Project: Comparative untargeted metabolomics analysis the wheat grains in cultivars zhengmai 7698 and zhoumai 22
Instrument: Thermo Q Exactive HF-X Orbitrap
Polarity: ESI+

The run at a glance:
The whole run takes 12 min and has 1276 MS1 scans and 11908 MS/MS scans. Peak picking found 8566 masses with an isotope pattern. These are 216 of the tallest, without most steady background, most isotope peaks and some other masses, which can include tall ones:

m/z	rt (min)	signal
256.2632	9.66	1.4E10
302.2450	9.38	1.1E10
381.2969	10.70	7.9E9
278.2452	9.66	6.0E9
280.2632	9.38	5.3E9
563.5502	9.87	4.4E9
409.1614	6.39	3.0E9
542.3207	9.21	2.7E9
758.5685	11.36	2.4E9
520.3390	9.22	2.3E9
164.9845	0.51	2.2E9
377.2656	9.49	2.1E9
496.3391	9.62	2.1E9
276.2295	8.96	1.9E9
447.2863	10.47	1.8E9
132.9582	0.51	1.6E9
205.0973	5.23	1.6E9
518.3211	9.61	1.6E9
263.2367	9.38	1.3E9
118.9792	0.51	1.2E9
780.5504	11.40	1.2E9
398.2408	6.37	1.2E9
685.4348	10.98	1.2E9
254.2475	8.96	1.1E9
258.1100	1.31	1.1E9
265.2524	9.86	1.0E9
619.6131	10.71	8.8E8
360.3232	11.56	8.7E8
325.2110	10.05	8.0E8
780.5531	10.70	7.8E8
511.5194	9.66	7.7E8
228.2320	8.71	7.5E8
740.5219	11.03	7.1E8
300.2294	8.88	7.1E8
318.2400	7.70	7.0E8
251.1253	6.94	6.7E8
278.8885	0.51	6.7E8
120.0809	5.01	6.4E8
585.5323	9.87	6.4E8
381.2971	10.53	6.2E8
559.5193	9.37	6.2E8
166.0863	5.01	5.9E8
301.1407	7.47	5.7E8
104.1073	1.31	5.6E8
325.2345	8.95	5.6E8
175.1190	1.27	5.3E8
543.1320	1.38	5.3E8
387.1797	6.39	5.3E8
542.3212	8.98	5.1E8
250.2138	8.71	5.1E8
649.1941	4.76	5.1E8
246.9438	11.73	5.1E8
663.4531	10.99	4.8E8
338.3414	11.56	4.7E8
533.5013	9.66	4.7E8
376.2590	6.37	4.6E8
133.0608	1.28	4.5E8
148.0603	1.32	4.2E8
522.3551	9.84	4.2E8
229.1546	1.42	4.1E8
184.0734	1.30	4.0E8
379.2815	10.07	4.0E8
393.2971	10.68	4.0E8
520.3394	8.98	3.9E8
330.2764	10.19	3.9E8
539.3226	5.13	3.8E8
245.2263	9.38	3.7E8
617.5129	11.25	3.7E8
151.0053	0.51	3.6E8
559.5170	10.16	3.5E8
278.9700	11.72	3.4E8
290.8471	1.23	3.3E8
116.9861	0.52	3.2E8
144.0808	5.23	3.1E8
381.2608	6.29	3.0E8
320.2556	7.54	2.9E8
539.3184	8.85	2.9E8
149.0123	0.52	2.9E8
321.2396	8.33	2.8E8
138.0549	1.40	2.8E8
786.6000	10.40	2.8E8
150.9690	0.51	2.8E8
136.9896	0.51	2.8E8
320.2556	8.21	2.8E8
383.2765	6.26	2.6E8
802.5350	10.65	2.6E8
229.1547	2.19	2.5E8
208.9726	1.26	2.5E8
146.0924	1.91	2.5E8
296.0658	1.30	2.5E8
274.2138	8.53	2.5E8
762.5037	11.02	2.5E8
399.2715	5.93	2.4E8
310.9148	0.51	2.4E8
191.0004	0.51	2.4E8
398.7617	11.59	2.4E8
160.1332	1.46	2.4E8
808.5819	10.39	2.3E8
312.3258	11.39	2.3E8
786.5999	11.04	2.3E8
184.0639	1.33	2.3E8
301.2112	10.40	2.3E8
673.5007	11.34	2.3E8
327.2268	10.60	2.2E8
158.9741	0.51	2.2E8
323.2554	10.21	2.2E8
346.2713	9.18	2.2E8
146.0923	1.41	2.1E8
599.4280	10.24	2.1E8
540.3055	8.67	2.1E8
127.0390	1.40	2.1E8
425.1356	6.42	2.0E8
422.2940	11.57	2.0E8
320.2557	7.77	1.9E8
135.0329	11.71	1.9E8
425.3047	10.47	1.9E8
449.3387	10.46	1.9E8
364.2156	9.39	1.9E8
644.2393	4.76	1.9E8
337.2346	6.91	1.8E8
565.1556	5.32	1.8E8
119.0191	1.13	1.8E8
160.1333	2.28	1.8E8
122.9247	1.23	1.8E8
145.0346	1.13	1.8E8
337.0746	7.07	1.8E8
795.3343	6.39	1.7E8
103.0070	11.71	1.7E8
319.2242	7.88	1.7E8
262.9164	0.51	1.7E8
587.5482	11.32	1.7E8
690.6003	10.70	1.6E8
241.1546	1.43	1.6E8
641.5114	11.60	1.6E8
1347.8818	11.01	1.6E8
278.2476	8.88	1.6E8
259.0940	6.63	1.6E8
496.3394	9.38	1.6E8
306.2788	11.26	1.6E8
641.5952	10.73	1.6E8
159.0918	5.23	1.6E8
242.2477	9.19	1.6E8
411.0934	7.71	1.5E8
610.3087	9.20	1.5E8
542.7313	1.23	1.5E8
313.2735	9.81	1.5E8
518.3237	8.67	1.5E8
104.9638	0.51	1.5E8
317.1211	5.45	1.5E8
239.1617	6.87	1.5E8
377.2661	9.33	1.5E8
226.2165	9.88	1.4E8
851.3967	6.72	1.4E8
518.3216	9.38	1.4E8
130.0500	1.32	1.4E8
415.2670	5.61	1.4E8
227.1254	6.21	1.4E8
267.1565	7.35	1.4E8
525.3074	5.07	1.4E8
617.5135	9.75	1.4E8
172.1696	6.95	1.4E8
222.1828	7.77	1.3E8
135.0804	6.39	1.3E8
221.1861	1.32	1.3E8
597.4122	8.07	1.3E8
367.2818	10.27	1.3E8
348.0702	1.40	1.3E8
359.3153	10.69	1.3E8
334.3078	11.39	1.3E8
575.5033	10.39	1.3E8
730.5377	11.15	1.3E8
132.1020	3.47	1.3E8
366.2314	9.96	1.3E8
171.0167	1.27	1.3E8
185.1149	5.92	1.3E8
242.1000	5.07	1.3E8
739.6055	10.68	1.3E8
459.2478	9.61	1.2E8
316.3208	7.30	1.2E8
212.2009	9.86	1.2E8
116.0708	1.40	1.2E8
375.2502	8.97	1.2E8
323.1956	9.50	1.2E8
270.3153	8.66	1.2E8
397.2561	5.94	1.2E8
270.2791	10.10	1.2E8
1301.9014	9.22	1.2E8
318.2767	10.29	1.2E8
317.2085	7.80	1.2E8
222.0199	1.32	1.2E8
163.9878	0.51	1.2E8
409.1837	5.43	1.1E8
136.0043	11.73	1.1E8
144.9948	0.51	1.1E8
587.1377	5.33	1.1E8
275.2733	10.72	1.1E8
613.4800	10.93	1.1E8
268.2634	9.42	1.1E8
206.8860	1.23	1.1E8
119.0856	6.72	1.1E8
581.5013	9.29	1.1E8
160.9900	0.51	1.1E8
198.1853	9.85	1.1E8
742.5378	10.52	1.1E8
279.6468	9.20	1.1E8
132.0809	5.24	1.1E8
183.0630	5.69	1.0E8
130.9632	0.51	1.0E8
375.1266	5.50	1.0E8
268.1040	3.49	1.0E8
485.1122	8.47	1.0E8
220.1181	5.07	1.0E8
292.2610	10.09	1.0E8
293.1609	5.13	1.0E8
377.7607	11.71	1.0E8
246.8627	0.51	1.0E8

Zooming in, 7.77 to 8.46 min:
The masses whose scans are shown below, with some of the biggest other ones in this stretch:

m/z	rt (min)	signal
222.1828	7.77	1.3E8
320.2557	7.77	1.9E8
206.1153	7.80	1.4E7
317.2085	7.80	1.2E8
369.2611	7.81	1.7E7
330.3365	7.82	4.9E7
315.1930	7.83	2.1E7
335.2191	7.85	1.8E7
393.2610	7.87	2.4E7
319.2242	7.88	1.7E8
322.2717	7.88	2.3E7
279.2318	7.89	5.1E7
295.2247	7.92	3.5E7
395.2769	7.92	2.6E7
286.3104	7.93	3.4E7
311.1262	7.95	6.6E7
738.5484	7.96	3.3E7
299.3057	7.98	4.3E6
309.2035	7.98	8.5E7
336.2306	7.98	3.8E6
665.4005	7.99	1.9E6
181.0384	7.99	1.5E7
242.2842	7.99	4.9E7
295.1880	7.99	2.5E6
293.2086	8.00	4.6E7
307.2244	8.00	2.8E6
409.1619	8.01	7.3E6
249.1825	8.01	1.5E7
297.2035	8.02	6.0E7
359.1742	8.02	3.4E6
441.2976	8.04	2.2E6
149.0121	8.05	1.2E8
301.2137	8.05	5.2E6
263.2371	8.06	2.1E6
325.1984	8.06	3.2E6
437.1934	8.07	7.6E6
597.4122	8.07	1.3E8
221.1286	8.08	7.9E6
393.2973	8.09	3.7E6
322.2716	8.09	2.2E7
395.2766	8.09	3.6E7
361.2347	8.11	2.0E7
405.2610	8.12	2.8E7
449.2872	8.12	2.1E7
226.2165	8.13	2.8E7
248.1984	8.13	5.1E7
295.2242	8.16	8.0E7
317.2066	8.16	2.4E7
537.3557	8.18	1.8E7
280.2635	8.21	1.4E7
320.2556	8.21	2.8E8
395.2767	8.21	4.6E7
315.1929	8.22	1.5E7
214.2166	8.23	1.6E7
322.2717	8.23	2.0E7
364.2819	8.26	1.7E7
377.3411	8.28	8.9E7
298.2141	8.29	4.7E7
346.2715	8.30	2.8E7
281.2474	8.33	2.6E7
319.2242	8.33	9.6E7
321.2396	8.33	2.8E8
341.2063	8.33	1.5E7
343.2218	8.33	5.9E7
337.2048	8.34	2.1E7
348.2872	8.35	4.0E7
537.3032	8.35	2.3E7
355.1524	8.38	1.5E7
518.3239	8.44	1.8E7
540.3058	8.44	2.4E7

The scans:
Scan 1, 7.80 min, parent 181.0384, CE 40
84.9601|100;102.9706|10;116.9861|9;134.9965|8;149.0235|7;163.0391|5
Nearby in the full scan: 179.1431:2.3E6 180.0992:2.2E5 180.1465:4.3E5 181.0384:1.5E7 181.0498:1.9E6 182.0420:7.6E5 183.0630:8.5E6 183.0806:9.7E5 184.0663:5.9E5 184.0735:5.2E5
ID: Likely inorganic or metal-containing ion.

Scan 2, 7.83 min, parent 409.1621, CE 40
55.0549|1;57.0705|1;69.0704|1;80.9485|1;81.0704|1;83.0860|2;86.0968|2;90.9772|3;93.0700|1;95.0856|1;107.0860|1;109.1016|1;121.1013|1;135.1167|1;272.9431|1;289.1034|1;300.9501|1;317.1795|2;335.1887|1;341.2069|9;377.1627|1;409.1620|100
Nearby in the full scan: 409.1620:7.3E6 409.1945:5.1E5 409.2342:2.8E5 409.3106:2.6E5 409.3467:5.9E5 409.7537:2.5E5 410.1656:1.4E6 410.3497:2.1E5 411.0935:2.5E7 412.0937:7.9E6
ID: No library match. No formula scored well. By mass alone: 135.1167 C10H15+, 121.1013 C9H13+, 109.1016 C8H13+, 107.0860 C8H11+, 95.0856 C7H11+, 93.0700 C7H9+, 86.0968 C5H12N+, 83.0860 C6H11+, 81.0704 C6H9+, 69.0704 C5H9+, 57.0705 C4H9+, 55.0549 C4H7+. Often a marker: 86.0968 (leucine or isoleucine immonium); isomers are possible.

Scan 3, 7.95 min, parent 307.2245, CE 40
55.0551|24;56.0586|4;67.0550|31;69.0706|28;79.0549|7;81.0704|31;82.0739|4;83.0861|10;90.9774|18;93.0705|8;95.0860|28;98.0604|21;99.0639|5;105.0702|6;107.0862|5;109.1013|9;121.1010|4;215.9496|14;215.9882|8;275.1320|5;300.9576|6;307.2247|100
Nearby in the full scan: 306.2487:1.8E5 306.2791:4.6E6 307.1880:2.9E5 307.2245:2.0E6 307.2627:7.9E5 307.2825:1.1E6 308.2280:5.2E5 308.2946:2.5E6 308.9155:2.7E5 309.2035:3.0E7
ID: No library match. No formula scored well. By mass alone: 109.1013 C8H13+, 107.0862 C8H11+, 105.0702 C8H9+, 98.0604 C5H8NO+, 95.0860 C7H11+, 93.0705 C7H9+, 83.0861 C6H11+, 81.0704 C6H9+, 79.0549 C6H7+, 69.0706 C5H9+, 67.0550 C5H7+, 55.0551 C4H7+. The spectrum may be mixed.

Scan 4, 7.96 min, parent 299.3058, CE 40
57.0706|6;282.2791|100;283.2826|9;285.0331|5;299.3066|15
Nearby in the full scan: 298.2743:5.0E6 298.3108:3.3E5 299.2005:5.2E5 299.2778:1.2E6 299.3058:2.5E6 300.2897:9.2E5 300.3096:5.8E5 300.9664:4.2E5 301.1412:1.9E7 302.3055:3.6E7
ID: [M+H]+ of C18H38N2O; a weak lead is N-(2-aminoethyl)hexadecanamide, CCCCCCCCCCCCCCCC(=O)NCCN or something close to it. The spectrum may be mixed.
Peak formulas, by exact mass: m/z 57.0706 C4H9+ | m/z 282.2791 C18H36NO+ | m/z 299.3066 precursor

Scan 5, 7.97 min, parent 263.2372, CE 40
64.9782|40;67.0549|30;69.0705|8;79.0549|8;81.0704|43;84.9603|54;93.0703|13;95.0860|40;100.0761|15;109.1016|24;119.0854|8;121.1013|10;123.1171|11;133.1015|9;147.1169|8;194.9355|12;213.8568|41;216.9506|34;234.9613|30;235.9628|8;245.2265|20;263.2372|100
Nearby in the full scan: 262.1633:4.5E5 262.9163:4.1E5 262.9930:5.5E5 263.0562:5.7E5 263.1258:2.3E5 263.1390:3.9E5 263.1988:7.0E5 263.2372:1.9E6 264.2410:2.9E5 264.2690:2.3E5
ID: Composition C18H31O+; not identified further. The spectrum may be mixed.
Peak formulas, by exact mass: m/z 67.0549 C5H7+ | m/z 69.0705 C5H9+ | m/z 79.0549 C6H7+ | m/z 81.0704 C6H9+ | m/z 93.0703 C7H9+ | m/z 95.0860 C7H11+ | m/z 109.1016 C8H13+ | m/z 119.0854 C9H11+ | m/z 121.1013 C9H13+ | m/z 123.1171 C9H15+ | m/z 133.1015 C10H13+ | m/z 147.1169 C11H15+ | m/z 245.2265 C18H29+ | m/z 263.2372 precursor

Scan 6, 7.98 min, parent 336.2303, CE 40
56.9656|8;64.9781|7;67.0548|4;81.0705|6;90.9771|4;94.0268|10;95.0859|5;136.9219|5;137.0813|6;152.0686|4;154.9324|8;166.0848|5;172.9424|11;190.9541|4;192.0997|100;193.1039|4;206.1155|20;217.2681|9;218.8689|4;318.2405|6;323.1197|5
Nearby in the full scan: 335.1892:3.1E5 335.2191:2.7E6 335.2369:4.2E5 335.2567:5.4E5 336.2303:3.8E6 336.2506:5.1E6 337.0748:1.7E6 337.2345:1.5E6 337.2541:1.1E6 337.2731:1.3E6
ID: Ion formula probably C18H35KNO2+. Another ion of the same compound would help confirm this. Much of the strong signal is not assigned to this ion. The spectrum may be mixed.

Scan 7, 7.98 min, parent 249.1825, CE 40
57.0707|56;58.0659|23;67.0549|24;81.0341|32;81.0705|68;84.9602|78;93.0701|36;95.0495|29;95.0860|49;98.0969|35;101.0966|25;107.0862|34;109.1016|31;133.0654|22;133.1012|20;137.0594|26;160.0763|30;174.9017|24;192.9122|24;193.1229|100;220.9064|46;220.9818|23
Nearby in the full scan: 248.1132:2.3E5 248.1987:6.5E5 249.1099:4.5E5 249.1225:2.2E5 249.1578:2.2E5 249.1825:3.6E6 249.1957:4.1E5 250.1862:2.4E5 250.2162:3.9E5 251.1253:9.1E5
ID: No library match. No formula scored well. By mass alone: 109.1016 C8H13+, 101.0966 C6H13O+, 98.0969 C6H12N+, 95.0860 C7H11+, 81.0705 C6H9+, 67.0549 C5H7+, 58.0659 C3H8N+, 57.0707 C4H9+.

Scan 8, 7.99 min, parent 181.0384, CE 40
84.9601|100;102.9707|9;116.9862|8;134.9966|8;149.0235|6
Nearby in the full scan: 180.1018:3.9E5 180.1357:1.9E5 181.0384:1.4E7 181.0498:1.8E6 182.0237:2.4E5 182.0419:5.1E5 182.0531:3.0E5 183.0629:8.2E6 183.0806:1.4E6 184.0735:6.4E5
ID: Likely inorganic or metal-containing ion.

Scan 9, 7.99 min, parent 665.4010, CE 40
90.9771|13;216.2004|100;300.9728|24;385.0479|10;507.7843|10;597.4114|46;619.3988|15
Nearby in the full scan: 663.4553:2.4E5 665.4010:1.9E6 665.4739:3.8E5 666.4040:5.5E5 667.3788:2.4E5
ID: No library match. Tentative formulas, best first: C31H63NaO11P+, score 0.23. Mass differences fit CH2O2 to 619.3988.

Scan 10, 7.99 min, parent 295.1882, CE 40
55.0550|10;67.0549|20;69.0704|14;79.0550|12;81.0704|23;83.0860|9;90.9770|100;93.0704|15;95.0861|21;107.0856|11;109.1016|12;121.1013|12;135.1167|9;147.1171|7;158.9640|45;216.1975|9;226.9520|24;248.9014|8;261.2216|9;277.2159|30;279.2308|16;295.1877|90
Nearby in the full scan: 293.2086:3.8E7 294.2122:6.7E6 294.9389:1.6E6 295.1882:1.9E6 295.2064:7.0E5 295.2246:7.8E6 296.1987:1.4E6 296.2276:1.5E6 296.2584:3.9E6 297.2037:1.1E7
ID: Ion formula probably C15H28NaO4+. The spectrum may be mixed.

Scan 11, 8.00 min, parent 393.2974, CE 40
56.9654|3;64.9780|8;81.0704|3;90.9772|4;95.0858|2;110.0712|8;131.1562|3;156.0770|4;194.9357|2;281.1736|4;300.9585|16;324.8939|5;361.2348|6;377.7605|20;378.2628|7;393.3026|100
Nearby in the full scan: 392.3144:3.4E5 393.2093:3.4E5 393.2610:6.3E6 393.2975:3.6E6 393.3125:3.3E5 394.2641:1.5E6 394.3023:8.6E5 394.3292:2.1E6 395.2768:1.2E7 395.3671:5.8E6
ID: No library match. No formula scored well. By mass alone: 156.0770 C6H10N3O2+, 110.0712 C5H8N3+, 95.0858 C7H11+, 81.0704 C6H9+. Often a marker: 110.0712 (histidine immonium); isomers are possible. The spectrum may be mixed.

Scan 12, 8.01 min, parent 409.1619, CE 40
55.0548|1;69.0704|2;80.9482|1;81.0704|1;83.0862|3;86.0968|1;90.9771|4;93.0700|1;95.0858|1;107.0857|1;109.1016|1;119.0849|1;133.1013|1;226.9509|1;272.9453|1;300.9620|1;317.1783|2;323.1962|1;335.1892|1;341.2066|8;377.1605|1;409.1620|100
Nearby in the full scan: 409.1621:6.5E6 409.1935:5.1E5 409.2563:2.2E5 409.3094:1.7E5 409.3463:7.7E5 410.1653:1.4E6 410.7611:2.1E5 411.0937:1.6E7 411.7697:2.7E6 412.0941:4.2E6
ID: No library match. No formula scored well. By mass alone: 133.1013 C10H13+, 109.1016 C8H13+, 107.0857 C8H11+, 95.0858 C7H11+, 93.0700 C7H9+, 86.0968 C5H12N+, 83.0862 C6H11+, 81.0704 C6H9+, 69.0704 C5H9+, 55.0548 C4H7+.

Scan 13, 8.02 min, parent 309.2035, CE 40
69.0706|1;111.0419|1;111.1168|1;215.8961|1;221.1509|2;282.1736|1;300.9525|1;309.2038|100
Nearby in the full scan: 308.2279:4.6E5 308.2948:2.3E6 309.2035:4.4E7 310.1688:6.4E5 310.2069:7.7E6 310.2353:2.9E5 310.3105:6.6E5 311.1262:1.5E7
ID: Tentatively 2,2,4-Trimethyl-1,3-pentadienol diisobutyrate, CC(C)C(=O)OCC(C)(C)C(OC(=O)C(C)C)C(C)C (C16H30O4, [M+Na]+). Class: Carboxylic acids and derivatives.
Ranked candidates for C16H30O4 [M+Na]+: 2,2,4-Trimethyl-1,3-pentadienol diisobutyrate, CC(C)C(=O)OCC(C)(C)C(OC(=O)C(C)C)C(C)C 0.55 | (3-butanoyloxy-2,2,4-trimethylpentyl) butanoate, CCCC(=O)OCC(C)(C)C(OC(=O)CCC)C(C)C 0.06 | 2,4,4-trimethylpentane-1,3-diyl bis(2-methylpropanoate), CC(C)C(=O)OCC(C)C(OC(=O)C(C)C)C(C)(C)C 0.06 | [2,2,4-trimethyl-3-(2-methylpropanoyloxy)pentyl] butanoate, CCCC(=O)OCC(C)(C)C(OC(=O)C(C)C)C(C)C 0.03 | something else 0.30
Peak formulas, by exact mass: m/z 69.0706 C5H9+ | m/z 111.0419 C4H8NaO2+ | m/z 111.1168 C8H15+ | m/z 221.1509 C12H22NaO2+ | m/z 309.2038 precursor

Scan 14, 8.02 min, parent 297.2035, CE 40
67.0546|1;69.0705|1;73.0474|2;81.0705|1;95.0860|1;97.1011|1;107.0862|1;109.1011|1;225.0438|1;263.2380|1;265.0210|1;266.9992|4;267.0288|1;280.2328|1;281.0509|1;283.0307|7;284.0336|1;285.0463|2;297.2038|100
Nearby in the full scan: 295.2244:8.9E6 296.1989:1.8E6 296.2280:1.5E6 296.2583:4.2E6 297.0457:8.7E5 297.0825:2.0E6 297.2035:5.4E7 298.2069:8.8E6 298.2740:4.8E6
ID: C15H30NaO4+; most likely C15H30O4 as [M+Na]+. No structure assigned.

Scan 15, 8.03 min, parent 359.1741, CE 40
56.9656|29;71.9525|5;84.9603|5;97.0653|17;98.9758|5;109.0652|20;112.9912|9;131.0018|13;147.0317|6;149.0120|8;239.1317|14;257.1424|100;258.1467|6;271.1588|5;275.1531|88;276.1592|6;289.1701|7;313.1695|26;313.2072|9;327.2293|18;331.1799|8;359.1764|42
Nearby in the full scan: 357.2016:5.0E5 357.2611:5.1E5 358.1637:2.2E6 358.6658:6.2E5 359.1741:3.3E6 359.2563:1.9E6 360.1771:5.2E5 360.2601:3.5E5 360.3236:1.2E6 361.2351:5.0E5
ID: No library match. No formula scored well. Mass differences fit CH2O2 to 313.1695. By mass alone: 109.0652 C7H9O+, 97.0653 C6H9O+.

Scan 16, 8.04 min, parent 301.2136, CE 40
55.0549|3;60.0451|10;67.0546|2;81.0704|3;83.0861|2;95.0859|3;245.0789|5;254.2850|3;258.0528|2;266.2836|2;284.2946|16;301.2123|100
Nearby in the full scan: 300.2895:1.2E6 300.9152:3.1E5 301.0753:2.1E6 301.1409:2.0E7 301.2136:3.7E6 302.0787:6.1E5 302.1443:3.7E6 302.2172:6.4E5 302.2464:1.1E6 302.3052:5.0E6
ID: Composition C18H30NaO2+; not identified further. Another ion of the same compound would help confirm this. The spectrum may be mixed.

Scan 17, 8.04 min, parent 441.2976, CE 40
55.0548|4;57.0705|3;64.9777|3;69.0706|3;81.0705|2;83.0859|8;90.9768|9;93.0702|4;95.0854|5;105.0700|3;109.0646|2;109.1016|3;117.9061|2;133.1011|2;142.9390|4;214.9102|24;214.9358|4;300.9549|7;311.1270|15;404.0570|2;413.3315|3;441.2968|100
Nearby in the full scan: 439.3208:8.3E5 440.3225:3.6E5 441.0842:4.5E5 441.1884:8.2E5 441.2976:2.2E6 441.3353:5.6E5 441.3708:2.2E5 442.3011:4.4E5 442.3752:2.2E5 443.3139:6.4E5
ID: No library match. No formula scored well. By mass alone: 133.1011 C10H13+, 109.1016 C8H13+, 105.0700 C8H9+, 95.0854 C7H11+, 93.0702 C7H9+, 83.0859 C6H11+, 81.0705 C6H9+, 69.0706 C5H9+, 57.0705 C4H9+, 55.0548 C4H7+.

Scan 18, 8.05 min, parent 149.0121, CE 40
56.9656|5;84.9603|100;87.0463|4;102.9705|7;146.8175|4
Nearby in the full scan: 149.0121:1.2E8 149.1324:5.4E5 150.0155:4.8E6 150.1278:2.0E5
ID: Probably not a sample metabolite as such: calcium adduct ion, CaC3H9O4+.

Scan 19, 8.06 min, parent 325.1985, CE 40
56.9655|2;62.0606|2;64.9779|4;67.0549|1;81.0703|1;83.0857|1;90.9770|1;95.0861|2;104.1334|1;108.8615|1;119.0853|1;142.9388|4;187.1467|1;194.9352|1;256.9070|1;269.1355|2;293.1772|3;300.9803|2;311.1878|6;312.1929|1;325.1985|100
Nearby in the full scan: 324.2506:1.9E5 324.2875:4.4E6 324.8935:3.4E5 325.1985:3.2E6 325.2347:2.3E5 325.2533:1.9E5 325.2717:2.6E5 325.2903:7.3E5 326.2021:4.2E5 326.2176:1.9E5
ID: Composition C16H30NaO5+; not identified further. Another ion of the same compound would help confirm this.

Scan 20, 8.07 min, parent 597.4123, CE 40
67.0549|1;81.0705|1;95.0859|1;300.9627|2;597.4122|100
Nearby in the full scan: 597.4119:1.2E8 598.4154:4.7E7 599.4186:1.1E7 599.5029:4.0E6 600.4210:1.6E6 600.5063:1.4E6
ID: Composition C35H58NaO6+; not identified further. This scan alone may not settle the call.

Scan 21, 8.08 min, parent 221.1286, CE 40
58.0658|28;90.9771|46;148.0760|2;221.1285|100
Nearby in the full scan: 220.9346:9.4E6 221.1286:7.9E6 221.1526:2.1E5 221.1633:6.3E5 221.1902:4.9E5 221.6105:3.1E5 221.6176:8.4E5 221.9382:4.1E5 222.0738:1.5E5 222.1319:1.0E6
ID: Composition C12H17N2O2+; not identified further. The spectrum may be mixed.

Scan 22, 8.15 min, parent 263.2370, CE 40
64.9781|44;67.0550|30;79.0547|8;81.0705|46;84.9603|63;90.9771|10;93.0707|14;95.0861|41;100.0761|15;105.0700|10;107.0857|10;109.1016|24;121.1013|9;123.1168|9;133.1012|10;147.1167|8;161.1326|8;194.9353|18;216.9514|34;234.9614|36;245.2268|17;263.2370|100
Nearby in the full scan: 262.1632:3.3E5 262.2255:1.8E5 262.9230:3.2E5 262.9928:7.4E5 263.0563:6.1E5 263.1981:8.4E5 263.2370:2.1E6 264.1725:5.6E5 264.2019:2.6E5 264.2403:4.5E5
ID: Composition C18H31O+; not identified further. The spectrum may be mixed.
Peak formulas, by exact mass: m/z 67.0550 C5H7+ | m/z 79.0547 C6H7+ | m/z 81.0705 C6H9+ | m/z 93.0707 C7H9+ | m/z 95.0861 C7H11+ | m/z 105.0700 C8H9+ | m/z 107.0857 C8H11+ | m/z 109.1016 C8H13+ | m/z 121.1013 C9H13+ | m/z 123.1168 C9H15+ | m/z 133.1012 C10H13+ | m/z 147.1167 C11H15+ | m/z 161.1326 C12H17+ | m/z 245.2268 C18H29+ | m/z 263.2370 precursor

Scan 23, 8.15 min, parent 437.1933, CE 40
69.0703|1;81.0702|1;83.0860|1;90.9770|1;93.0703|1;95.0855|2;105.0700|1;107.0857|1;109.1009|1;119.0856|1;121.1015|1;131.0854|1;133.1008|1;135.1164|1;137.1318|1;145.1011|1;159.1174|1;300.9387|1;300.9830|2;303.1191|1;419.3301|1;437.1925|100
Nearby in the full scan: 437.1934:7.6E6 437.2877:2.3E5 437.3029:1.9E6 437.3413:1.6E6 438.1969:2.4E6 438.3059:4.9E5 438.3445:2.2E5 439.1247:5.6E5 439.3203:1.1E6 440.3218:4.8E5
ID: Ion formula probably C24H30NaO6+. This scan alone may not settle the call.
Peak formulas, by exact mass: m/z 69.0703 C5H9+ | m/z 81.0702 C6H9+ | m/z 83.0860 C6H11+ | m/z 93.0703 C7H9+ | m/z 95.0855 C7H11+ | m/z 105.0700 C8H9+ | m/z 107.0857 C8H11+ | m/z 109.1009 C8H13+ | m/z 119.0856 C9H11+ | m/z 121.1015 C9H13+ | m/z 131.0854 C10H11+ | m/z 133.1008 C10H13+ | m/z 135.1164 C10H15+ | m/z 145.1011 C11H13+ | m/z 159.1174 C12H15+ | m/z 437.1925 precursor

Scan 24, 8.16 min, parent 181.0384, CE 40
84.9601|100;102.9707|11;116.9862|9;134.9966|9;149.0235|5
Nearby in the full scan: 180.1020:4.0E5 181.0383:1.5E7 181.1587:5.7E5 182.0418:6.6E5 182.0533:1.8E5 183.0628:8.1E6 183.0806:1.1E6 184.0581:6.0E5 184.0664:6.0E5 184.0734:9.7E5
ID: Likely inorganic or metal-containing ion.

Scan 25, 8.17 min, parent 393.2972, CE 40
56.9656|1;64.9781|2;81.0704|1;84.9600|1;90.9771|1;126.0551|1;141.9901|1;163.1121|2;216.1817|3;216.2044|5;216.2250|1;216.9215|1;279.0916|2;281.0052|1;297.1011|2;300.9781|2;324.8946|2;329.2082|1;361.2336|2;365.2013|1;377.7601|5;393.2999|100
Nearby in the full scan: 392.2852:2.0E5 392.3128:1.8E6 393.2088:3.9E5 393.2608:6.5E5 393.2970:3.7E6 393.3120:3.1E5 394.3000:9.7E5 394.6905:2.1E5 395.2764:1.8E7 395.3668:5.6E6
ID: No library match. No formula scored well. By mass alone: 163.1121 C11H15O+, 81.0704 C6H9+.

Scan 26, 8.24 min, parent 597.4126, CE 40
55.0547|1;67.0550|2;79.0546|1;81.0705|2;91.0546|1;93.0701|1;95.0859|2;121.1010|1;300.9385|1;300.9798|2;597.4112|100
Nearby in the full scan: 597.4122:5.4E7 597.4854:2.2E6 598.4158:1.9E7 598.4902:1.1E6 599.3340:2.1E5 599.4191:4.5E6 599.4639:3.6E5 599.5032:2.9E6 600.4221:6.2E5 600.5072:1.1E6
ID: [M+Na]+ of C35H58O6; a weak lead is Stigmasterol glucoside, CCC(C=CC(C)C1CCC2C3CC=C4CC(OC5OC(CO)C(O)C(O)C5O)CCC4(C)C3CCC12C)C(C)C or something close to it.
Peak formulas, by exact mass: m/z 55.0547 C4H7+ | m/z 67.0550 C5H7+ | m/z 79.0546 C6H7+ | m/z 81.0705 C6H9+ | m/z 91.0546 C7H7+ | m/z 93.0701 C7H9+ | m/z 95.0859 C7H11+ | m/z 121.1010 C9H13+ | m/z 597.4112 precursor

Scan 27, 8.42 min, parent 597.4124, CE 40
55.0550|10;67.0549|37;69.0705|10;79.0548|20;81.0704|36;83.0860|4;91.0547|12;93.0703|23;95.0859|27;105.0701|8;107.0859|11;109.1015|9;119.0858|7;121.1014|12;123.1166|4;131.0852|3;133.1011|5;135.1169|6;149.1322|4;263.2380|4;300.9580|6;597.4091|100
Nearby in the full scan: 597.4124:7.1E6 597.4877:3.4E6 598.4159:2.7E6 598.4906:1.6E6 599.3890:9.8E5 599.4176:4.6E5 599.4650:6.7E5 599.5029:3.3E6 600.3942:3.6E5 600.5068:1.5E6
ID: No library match. Tentative formulas, best first: C30H62O9P+, score 0.47; C37H57O6+, score 0.19; C32H57N2O8+, score 0.11. By mass alone: 149.1322 C11H17+, 135.1169 C10H15+, 133.1011 C10H13+, 131.0852 C10H11+, 123.1166 C9H15+, 121.1014 C9H13+, 119.0858 C9H11+, 109.1015 C8H13+, 107.0859 C8H11+, 105.0701 C8H9+, 95.0859 C7H11+, 93.0703 C7H9+, 91.0547 C7H7+, 83.0860 C6H11+, 81.0704 C6H9+, 79.0548 C6H7+, 69.0705 C5H9+, 67.0549 C5H7+, 55.0550 C4H7+. Often a marker: 91.0547 (benzyl or tropylium); isomers are possible.

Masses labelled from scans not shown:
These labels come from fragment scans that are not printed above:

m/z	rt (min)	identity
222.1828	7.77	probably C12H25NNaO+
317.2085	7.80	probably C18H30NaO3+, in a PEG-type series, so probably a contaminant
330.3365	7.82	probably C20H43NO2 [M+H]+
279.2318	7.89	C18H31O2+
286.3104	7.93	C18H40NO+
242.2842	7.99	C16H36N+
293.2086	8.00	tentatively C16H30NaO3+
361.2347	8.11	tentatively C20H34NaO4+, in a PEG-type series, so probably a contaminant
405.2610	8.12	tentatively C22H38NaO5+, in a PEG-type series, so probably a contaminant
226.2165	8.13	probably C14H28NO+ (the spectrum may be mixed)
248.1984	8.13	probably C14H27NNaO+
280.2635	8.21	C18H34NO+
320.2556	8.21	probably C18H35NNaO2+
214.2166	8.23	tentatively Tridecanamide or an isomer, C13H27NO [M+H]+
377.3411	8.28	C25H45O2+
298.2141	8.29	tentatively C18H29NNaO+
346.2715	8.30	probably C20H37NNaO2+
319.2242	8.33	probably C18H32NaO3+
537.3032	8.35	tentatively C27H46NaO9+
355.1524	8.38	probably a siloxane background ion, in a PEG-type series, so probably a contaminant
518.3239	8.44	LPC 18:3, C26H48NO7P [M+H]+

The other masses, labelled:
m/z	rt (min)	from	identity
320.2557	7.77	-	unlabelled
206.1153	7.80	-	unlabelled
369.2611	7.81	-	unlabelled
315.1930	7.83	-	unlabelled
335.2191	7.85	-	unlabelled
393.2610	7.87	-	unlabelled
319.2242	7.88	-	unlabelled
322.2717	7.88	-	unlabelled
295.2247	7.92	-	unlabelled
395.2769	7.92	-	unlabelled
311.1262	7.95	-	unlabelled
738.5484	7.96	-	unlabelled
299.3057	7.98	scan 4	tentatively N-(2-aminoethyl)hexadecanamide or an isomer, C18H38N2O [M+H]+ (the spectrum may be mixed), usually a lab contaminant
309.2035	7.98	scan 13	tentatively 2,2,4-Trimethyl-1,3-pentadienol diisobutyrate, C16H30O4 [M+Na]+, usually a lab contaminant
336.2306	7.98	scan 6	tentatively C18H35KNO2+ (the spectrum may be mixed)
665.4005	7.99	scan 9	unlabelled
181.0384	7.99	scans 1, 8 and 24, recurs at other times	probably an inorganic or metal-containing ion (perhaps background, or a peak's tail)
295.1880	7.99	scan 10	tentatively C15H28NaO4+ (the spectrum may be mixed)
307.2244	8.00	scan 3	unlabelled
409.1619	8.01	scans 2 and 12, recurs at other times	unlabelled (perhaps background, or a peak's tail)
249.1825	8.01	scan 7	unlabelled
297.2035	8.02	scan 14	probably C15H30O4 [M+Na]+
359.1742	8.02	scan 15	unlabelled
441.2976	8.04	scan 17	unlabelled
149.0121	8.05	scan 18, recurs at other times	probably a calcium adduct ion (perhaps background, or a peak's tail)
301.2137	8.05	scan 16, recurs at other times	probably C18H30NaO2+ (the spectrum may be mixed) (perhaps background, or a peak's tail)
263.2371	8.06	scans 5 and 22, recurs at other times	C18H31O+ (the spectrum may be mixed) (perhaps background, or a peak's tail)
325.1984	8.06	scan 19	probably C16H30NaO5+
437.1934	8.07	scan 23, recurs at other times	tentatively C24H30NaO6+ (perhaps background, or a peak's tail)
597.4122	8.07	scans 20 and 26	tentatively Stigmasterol glucoside or an isomer, C35H58O6 [M+Na]+
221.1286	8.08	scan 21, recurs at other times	probably C12H17N2O2+ (the spectrum may be mixed) (perhaps background, or a peak's tail)
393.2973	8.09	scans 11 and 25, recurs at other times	unlabelled (perhaps background, or a peak's tail)
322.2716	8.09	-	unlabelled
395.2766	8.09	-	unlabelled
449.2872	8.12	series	probably a PEG-type polymer or detergent, in a series 44.026 Da apart in neutral mass
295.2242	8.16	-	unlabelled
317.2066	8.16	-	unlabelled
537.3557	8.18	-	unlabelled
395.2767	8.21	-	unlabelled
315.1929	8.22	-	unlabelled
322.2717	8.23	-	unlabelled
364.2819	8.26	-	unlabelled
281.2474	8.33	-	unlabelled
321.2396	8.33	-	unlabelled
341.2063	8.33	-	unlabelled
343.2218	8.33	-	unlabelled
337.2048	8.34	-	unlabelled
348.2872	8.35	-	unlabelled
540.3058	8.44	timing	probably [M+Na]+ of the molecule that gives 518.3239 (LPC 18:3)

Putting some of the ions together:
- At 8.44 min, 2 masses probably come from one molecule, LPC 18:3 (C26H48NO7P): 518.3239 [M+H]+ and 540.3058 [M+Na]+.